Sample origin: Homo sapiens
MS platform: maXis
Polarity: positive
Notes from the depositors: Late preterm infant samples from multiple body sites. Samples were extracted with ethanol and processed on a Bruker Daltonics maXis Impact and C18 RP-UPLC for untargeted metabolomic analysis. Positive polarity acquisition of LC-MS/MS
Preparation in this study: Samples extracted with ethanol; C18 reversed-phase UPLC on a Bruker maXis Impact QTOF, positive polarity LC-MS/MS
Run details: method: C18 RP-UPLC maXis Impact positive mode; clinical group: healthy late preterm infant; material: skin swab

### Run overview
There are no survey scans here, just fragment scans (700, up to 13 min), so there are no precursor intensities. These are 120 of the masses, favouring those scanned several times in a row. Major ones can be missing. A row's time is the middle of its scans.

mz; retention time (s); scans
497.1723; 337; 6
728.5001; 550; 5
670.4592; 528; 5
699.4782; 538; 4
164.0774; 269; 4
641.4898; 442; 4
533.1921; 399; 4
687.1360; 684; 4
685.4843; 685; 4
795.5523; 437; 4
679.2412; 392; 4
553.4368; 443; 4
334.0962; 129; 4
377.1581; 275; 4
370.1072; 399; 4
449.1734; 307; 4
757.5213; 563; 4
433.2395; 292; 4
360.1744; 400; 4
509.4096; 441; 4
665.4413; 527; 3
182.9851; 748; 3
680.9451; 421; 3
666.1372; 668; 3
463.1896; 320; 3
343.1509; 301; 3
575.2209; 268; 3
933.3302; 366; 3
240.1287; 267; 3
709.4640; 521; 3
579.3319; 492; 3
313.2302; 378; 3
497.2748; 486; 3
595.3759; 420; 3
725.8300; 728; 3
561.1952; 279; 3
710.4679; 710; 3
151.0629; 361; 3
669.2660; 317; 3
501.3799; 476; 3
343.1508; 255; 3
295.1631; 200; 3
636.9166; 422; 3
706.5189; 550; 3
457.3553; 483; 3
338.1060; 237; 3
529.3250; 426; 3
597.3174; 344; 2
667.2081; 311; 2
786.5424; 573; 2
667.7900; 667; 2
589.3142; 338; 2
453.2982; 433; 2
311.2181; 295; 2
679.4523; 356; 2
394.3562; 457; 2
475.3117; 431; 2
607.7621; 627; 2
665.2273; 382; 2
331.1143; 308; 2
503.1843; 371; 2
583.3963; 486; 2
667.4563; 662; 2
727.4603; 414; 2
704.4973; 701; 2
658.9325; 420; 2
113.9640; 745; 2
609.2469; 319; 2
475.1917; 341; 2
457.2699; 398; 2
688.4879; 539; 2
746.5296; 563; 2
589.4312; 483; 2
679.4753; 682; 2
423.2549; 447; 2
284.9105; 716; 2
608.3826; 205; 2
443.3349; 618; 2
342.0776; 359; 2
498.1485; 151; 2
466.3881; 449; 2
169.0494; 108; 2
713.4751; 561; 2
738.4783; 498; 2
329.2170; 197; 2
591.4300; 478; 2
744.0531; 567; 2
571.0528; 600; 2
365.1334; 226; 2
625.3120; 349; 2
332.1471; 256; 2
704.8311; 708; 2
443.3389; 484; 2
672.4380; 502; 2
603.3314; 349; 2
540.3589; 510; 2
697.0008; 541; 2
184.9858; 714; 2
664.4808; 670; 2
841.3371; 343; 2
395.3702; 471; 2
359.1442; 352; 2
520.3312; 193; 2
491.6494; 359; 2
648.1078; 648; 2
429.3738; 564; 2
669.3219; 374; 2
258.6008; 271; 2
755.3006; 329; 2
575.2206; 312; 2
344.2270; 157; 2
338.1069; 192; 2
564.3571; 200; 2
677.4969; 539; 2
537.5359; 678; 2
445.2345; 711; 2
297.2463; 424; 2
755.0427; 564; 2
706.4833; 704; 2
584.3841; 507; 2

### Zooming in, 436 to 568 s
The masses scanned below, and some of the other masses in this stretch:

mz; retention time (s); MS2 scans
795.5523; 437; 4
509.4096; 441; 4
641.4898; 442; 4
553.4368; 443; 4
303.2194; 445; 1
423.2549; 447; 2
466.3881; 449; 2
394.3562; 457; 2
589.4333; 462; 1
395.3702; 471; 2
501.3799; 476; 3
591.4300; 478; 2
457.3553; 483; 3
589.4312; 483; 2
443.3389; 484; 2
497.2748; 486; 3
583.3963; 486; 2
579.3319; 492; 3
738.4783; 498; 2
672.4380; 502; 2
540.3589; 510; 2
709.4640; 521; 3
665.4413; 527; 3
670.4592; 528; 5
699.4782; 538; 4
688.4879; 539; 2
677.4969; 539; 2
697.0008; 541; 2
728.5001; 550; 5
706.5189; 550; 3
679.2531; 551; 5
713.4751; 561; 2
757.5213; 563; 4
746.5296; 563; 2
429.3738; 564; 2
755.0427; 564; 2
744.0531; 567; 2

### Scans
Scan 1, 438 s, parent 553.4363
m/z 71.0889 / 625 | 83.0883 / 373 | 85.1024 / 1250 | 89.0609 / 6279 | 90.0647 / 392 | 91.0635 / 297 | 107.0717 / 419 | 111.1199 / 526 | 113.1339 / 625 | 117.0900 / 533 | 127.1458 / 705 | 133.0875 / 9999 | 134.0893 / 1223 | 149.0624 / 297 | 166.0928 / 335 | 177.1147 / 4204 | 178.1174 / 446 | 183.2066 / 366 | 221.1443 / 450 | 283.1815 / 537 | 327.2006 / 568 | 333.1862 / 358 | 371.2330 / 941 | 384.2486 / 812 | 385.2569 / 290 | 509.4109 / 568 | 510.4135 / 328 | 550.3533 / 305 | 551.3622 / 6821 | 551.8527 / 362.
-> C29H61O9+; most likely C29H60O9 as [M+H]+. No structure assigned. Confidence 0.85. Likely class: Organooxygen compounds. A better scan would help confirm this.
Peak assignments: 85.1024 C6H13+; 89.0609 C4H9O2+; 107.0717 C4H11O3+; 113.1339 C8H17+; 117.0900 C6H13O2+; 133.0875 C6H13O3+; 327.2006 C14H31O8+; 509.4109 C27H57O8+ (loss of C2H4O)
Candidates for C29H60O9 [M+H]+, with the chance of each: CCCCCCCCCCCCCOCCOCCOCCOCCOCCOCCOCCOCCO 19%; something else 81%

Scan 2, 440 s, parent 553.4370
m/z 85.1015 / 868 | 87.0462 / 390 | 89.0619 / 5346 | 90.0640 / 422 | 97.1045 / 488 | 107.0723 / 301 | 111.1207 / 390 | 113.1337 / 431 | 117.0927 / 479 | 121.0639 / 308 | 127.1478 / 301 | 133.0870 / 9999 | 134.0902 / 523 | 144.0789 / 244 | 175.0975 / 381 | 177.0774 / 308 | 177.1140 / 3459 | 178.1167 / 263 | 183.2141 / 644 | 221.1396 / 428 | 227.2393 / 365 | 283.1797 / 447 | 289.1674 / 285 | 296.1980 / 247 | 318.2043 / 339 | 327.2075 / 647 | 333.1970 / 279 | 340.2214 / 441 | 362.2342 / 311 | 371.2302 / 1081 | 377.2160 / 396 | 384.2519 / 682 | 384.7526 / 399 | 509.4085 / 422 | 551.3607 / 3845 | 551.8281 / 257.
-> C29H61O9+; most likely C29H60O9 as [M+H]+. No structure assigned. Confidence 0.88. Likely class: Organooxygen compounds. A better scan would help confirm this.
Peak assignments: 85.1015 C6H13+; 113.1337 C8H17+; 117.0927 C6H13O2+; 133.0870 C6H13O3+; 177.1140 C8H17O4+; 221.1396 C10H21O5+; 371.2302 C16H35O9+; 509.4085 C27H57O8+ (loss of C2H4O)
Candidates for C29H60O9 [M+H]+, with the chance of each: CCCCCCCCCCCCCOCCOCCOCCOCCOCCOCCOCCOCCO 19%; something else 81%

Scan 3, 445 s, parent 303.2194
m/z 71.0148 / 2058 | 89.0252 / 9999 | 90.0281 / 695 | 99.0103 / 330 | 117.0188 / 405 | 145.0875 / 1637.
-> C16H31O5+; most likely C16H30O5 as [M+H]+. No structure assigned. A better scan would help confirm this. Confidence 0.84.
Peak assignments: 89.0252 C3H5O3+; 117.0188 C4H5O4+; 145.0875 C7H13O3+
Candidates for C16H30O5 [M+H]+, with the chance of each: dibutyl 2-butoxybutanedioate, CCCCOC(=O)CC(OCCCC)C(=O)OCCCC 47%; bis(2-methylpropyl) 2-(2-methylpropoxy)butanedioate, CC(C)COC(=O)CC(OCC(C)C)C(=O)OCC(C)C 8%; something else 45%

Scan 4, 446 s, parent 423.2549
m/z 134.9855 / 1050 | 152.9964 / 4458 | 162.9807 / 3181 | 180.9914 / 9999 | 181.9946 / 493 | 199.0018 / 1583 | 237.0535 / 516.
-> C20H40O7P+; most likely C20H39O7P as [M+H]+. No structure assigned. A better scan would help confirm this. Confidence 0.79.
Peak assignments: 134.9855 C3H4O4P+; 152.9964 C3H6O5P+; 162.9807 C4H4O5P+; 180.9914 C4H6O6P+; 237.0535 C8H14O6P+
Candidates for C20H39O7P [M+H]+, with the chance of each: dibutyl 2-dibutoxyphosphorylbutanedioate, CCCCOC(=O)CC(C(=O)OCCCC)P(=O)(OCCCC)OCCCC 50%; something else 50%

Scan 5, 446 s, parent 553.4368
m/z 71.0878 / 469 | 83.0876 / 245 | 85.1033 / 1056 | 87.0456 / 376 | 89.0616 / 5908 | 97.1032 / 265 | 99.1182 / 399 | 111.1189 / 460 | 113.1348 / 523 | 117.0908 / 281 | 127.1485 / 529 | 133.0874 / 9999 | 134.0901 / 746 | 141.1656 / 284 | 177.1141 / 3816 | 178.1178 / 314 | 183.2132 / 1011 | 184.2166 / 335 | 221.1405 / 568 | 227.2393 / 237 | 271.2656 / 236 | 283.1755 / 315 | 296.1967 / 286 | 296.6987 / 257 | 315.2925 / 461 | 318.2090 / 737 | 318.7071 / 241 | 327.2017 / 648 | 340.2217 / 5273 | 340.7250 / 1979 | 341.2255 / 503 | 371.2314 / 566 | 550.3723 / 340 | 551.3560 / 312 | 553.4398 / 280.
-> C29H61O9+; most likely C29H60O9 as [M+H]+. No structure assigned. Confidence 0.83. Likely class: Organooxygen compounds. A better scan would help confirm this.
Peak assignments: 89.0616 C4H9O2+; 111.1189 C8H15+; 127.1485 C9H19+; 133.0874 C6H13O3+; 177.1141 C8H17O4+; 183.2132 C13H27+; 221.1405 C10H21O5+; 315.2925 C19H39O3+; 327.2017 C14H31O8+; 371.2314 C16H35O9+
Candidates for C29H60O9 [M+H]+, with the chance of each: CCCCCCCCCCCCCOCCOCCOCCOCCOCCOCCOCCOCCO 19%; something else 81%

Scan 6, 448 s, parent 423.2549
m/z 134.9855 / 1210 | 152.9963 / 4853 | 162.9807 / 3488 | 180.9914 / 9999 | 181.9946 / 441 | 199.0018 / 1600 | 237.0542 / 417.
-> Tentatively dibutyl 2-dibutoxyphosphorylbutanedioate, CCCCOC(=O)CC(C(=O)OCCCC)P(=O)(OCCCC)OCCCC (C20H39O7P, [M+H]+). A better scan would help confirm this. Confidence 0.55.
Peak assignments: 134.9855 C3H4O4P+; 152.9963 C3H6O5P+; 162.9807 C4H4O5P+; 180.9914 C4H6O6P+; 237.0542 C8H14O6P+
Candidates for C20H39O7P [M+H]+, with the chance of each: dibutyl 2-dibutoxyphosphorylbutanedioate, CCCCOC(=O)CC(C(=O)OCCCC)P(=O)(OCCCC)OCCCC 55%; something else 45%

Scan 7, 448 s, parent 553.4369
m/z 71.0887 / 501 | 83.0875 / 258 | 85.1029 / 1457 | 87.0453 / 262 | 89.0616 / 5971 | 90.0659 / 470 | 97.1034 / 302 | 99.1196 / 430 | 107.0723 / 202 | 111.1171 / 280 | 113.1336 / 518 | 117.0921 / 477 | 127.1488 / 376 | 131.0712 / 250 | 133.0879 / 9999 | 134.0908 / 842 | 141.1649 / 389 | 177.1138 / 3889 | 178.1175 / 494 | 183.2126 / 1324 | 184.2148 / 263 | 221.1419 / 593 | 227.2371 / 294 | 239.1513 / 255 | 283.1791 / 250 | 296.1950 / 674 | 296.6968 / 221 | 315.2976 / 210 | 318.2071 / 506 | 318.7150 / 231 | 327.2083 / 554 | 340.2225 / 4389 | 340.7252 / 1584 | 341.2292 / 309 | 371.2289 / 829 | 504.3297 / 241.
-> C29H61O9+; most likely C29H60O9 as [M+H]+. No structure assigned. Confidence 0.81. Likely class: Organooxygen compounds. A better scan would help confirm this.
Peak assignments: 85.1029 C6H13+; 89.0616 C4H9O2+; 113.1336 C8H17+; 117.0921 C6H13O2+; 133.0879 C6H13O3+; 177.1138 C8H17O4+; 183.2126 C13H27+; 371.2289 C16H35O9+
Candidates for C29H60O9 [M+H]+, with the chance of each: CCCCCCCCCCCCCOCCOCCOCCOCCOCCOCCOCCOCCO 19%; something else 81%

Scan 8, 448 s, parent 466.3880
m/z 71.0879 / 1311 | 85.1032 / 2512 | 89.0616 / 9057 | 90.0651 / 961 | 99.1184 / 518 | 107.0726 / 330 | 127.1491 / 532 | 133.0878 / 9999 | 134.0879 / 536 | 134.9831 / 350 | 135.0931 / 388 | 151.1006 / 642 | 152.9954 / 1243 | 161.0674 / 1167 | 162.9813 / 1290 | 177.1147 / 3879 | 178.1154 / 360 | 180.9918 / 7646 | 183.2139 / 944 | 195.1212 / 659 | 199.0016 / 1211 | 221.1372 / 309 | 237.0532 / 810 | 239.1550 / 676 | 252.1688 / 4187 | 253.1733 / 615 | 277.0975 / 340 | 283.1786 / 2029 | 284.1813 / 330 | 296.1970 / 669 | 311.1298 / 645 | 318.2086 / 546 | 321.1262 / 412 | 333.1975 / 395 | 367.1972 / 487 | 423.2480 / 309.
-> Low-mass fragments fit 127.1491 C9H19+, 99.1184 C7H15+, 89.0616 C4H9O2+, 85.1032 C6H13+. Possible markers: 89.0616 (polyethylene glycol unit). Formula: undetermined. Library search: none.

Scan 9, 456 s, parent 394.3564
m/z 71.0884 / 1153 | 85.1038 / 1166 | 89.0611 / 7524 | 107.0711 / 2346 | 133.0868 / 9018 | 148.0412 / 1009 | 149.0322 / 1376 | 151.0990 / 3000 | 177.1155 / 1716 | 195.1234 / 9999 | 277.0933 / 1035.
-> Tentatively 2-[2-[2-(2-tridecoxyethoxy)ethoxy]ethoxy]ethanol, CCCCCCCCCCCCCOCCOCCOCCOCCO or a related isomer (C21H44O5, [M+NH4]+). Confidence 0.62. Likely class: Organooxygen compounds.
Peak assignments: 107.0711 C4H11O3+; 195.1234 C8H19O5+

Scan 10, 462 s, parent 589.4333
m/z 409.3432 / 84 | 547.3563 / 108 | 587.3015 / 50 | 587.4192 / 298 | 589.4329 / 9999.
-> Tentative composition C30H62NaO9+. Another ion of the same compound would help confirm this.

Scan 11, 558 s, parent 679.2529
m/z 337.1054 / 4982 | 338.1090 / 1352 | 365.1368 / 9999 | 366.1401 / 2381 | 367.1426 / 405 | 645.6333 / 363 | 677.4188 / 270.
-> Ranked ion formulas (unconfirmed): C40H39O10+ 0.12. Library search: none.

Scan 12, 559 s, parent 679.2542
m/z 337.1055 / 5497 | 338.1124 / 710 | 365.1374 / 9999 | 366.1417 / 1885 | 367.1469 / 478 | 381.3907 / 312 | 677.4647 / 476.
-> Ranked ion formulas (unconfirmed): C40H39O10+ 0.13. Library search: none.

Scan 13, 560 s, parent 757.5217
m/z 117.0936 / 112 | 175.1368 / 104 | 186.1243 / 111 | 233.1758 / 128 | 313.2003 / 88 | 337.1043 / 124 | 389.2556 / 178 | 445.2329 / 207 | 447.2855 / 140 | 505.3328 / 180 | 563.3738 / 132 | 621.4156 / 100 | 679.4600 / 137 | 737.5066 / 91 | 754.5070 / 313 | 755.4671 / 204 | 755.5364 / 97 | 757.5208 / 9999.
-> Tentative composition C42H75N2NaO6P+. Another ion of the same compound would help confirm this.

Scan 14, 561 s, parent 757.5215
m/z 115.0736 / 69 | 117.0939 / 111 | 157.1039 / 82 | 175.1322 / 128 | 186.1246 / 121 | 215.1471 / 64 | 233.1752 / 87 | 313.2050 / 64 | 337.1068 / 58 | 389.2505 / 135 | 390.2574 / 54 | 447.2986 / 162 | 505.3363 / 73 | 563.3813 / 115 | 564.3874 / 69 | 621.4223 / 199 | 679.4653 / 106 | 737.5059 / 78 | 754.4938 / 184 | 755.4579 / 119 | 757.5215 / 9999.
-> Tentative composition C42H75N2NaO6P+. Another ion of the same compound would help confirm this.

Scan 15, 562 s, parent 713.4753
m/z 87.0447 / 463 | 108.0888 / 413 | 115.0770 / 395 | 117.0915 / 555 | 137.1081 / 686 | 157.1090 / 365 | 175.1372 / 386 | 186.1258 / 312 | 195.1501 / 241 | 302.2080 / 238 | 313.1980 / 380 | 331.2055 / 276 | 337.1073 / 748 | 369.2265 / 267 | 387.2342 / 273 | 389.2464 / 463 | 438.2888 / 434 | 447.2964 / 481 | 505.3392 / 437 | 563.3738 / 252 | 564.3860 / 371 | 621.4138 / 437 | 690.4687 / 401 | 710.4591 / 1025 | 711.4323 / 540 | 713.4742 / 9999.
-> Low-mass fragments fit 137.1081 C8H13N2+, 87.0447 C4H7O2+. Formula: undetermined. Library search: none.

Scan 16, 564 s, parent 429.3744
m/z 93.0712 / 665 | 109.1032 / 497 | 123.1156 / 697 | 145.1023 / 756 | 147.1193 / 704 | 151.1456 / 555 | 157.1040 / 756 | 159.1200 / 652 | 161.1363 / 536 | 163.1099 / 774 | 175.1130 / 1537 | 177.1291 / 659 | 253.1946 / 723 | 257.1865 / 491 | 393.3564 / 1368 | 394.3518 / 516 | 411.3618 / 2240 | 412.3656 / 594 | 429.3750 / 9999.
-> C29H49O2+; most likely C29H48O2 as [M+H]+. No structure assigned. Confidence 0.78.
Peak assignments: 93.0712 C7H9+; 109.1032 C8H13+; 123.1156 C9H15+; 145.1023 C11H13+; 175.1130 C12H15O+; 177.1291 C12H17O+; 393.3564 C29H45+ (loss of 2 H2O); 411.3618 C29H47O+ (loss of H2O); 429.3750 C29H49O2+ (precursor)
Candidates for C29H48O2 [M+H]+, with the chance of each: CCC(CCC(C)C1CCC2C3C(=O)C=C4CC(O)CCC4(C)C3CCC12C)C(C)C 12%; CCC(CCC(C)C1CCC2C3C(C=O)=C4CC(O)CCC4(C)C3CCC12C)C(C)C 8%; Stigmastane-3,6-dione, CCC(CCC(C)C1CCC2C3CC(=O)C4CC(=O)CCC4(C)C3CCC12C)C(C)C 4%; something else 76%

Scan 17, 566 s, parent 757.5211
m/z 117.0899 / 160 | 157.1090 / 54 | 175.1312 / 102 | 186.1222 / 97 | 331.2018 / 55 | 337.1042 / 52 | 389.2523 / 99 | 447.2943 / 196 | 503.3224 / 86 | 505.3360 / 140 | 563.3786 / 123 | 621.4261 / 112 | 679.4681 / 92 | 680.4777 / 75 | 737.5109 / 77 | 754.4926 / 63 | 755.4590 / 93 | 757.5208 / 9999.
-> Tentative composition C42H75N2NaO6P+. Another ion of the same compound would help confirm this. Confidence 0.83.
Peak assignments: 117.0899 C6H13O2+; 175.1312 C9H19O3+; 757.5208 C42H75N2NaO6P+ (precursor)

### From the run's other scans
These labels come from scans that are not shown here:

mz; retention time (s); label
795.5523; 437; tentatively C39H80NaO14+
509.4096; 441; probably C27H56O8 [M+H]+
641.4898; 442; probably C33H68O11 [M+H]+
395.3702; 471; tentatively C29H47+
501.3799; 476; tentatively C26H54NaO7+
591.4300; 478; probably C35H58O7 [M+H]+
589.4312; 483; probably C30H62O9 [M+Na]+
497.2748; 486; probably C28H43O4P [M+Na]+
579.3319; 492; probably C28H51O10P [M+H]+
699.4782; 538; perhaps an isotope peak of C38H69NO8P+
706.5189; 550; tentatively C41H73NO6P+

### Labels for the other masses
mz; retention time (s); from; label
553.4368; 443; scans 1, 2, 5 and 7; probably C29H60O9 [M+H]+
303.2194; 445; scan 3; probably C16H30O5 [M+H]+
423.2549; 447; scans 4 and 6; tentatively dibutyl 2-dibutoxyphosphorylbutanedioate, C20H39O7P [M+H]+, usually a lab contaminant
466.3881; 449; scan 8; unlabelled
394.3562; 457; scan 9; tentatively 2-[2-[2-(2-tridecoxyethoxy)ethoxy]ethoxy]ethanol or an isomer, C21H44O5 [M+NH4]+, usually a lab contaminant
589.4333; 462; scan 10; tentatively C30H62NaO9+
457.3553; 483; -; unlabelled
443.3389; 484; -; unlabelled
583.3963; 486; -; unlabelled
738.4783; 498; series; likely a PEG-type polymer or detergent, in a series with steps of C2H4O
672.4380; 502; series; likely a PEG-type polymer or detergent, in a series with steps of C2H4O
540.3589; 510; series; likely a PEG-type polymer or detergent, in a series with steps of C2H4O
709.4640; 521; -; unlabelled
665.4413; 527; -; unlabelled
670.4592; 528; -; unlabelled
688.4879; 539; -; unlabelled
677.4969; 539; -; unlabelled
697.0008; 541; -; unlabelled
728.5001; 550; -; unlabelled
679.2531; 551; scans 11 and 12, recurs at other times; unlabelled (perhaps background, or a peak's tail)
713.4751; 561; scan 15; unlabelled
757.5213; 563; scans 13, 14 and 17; tentatively C42H75N2NaO6P+
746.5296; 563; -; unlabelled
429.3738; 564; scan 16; probably C29H48O2 [M+H]+
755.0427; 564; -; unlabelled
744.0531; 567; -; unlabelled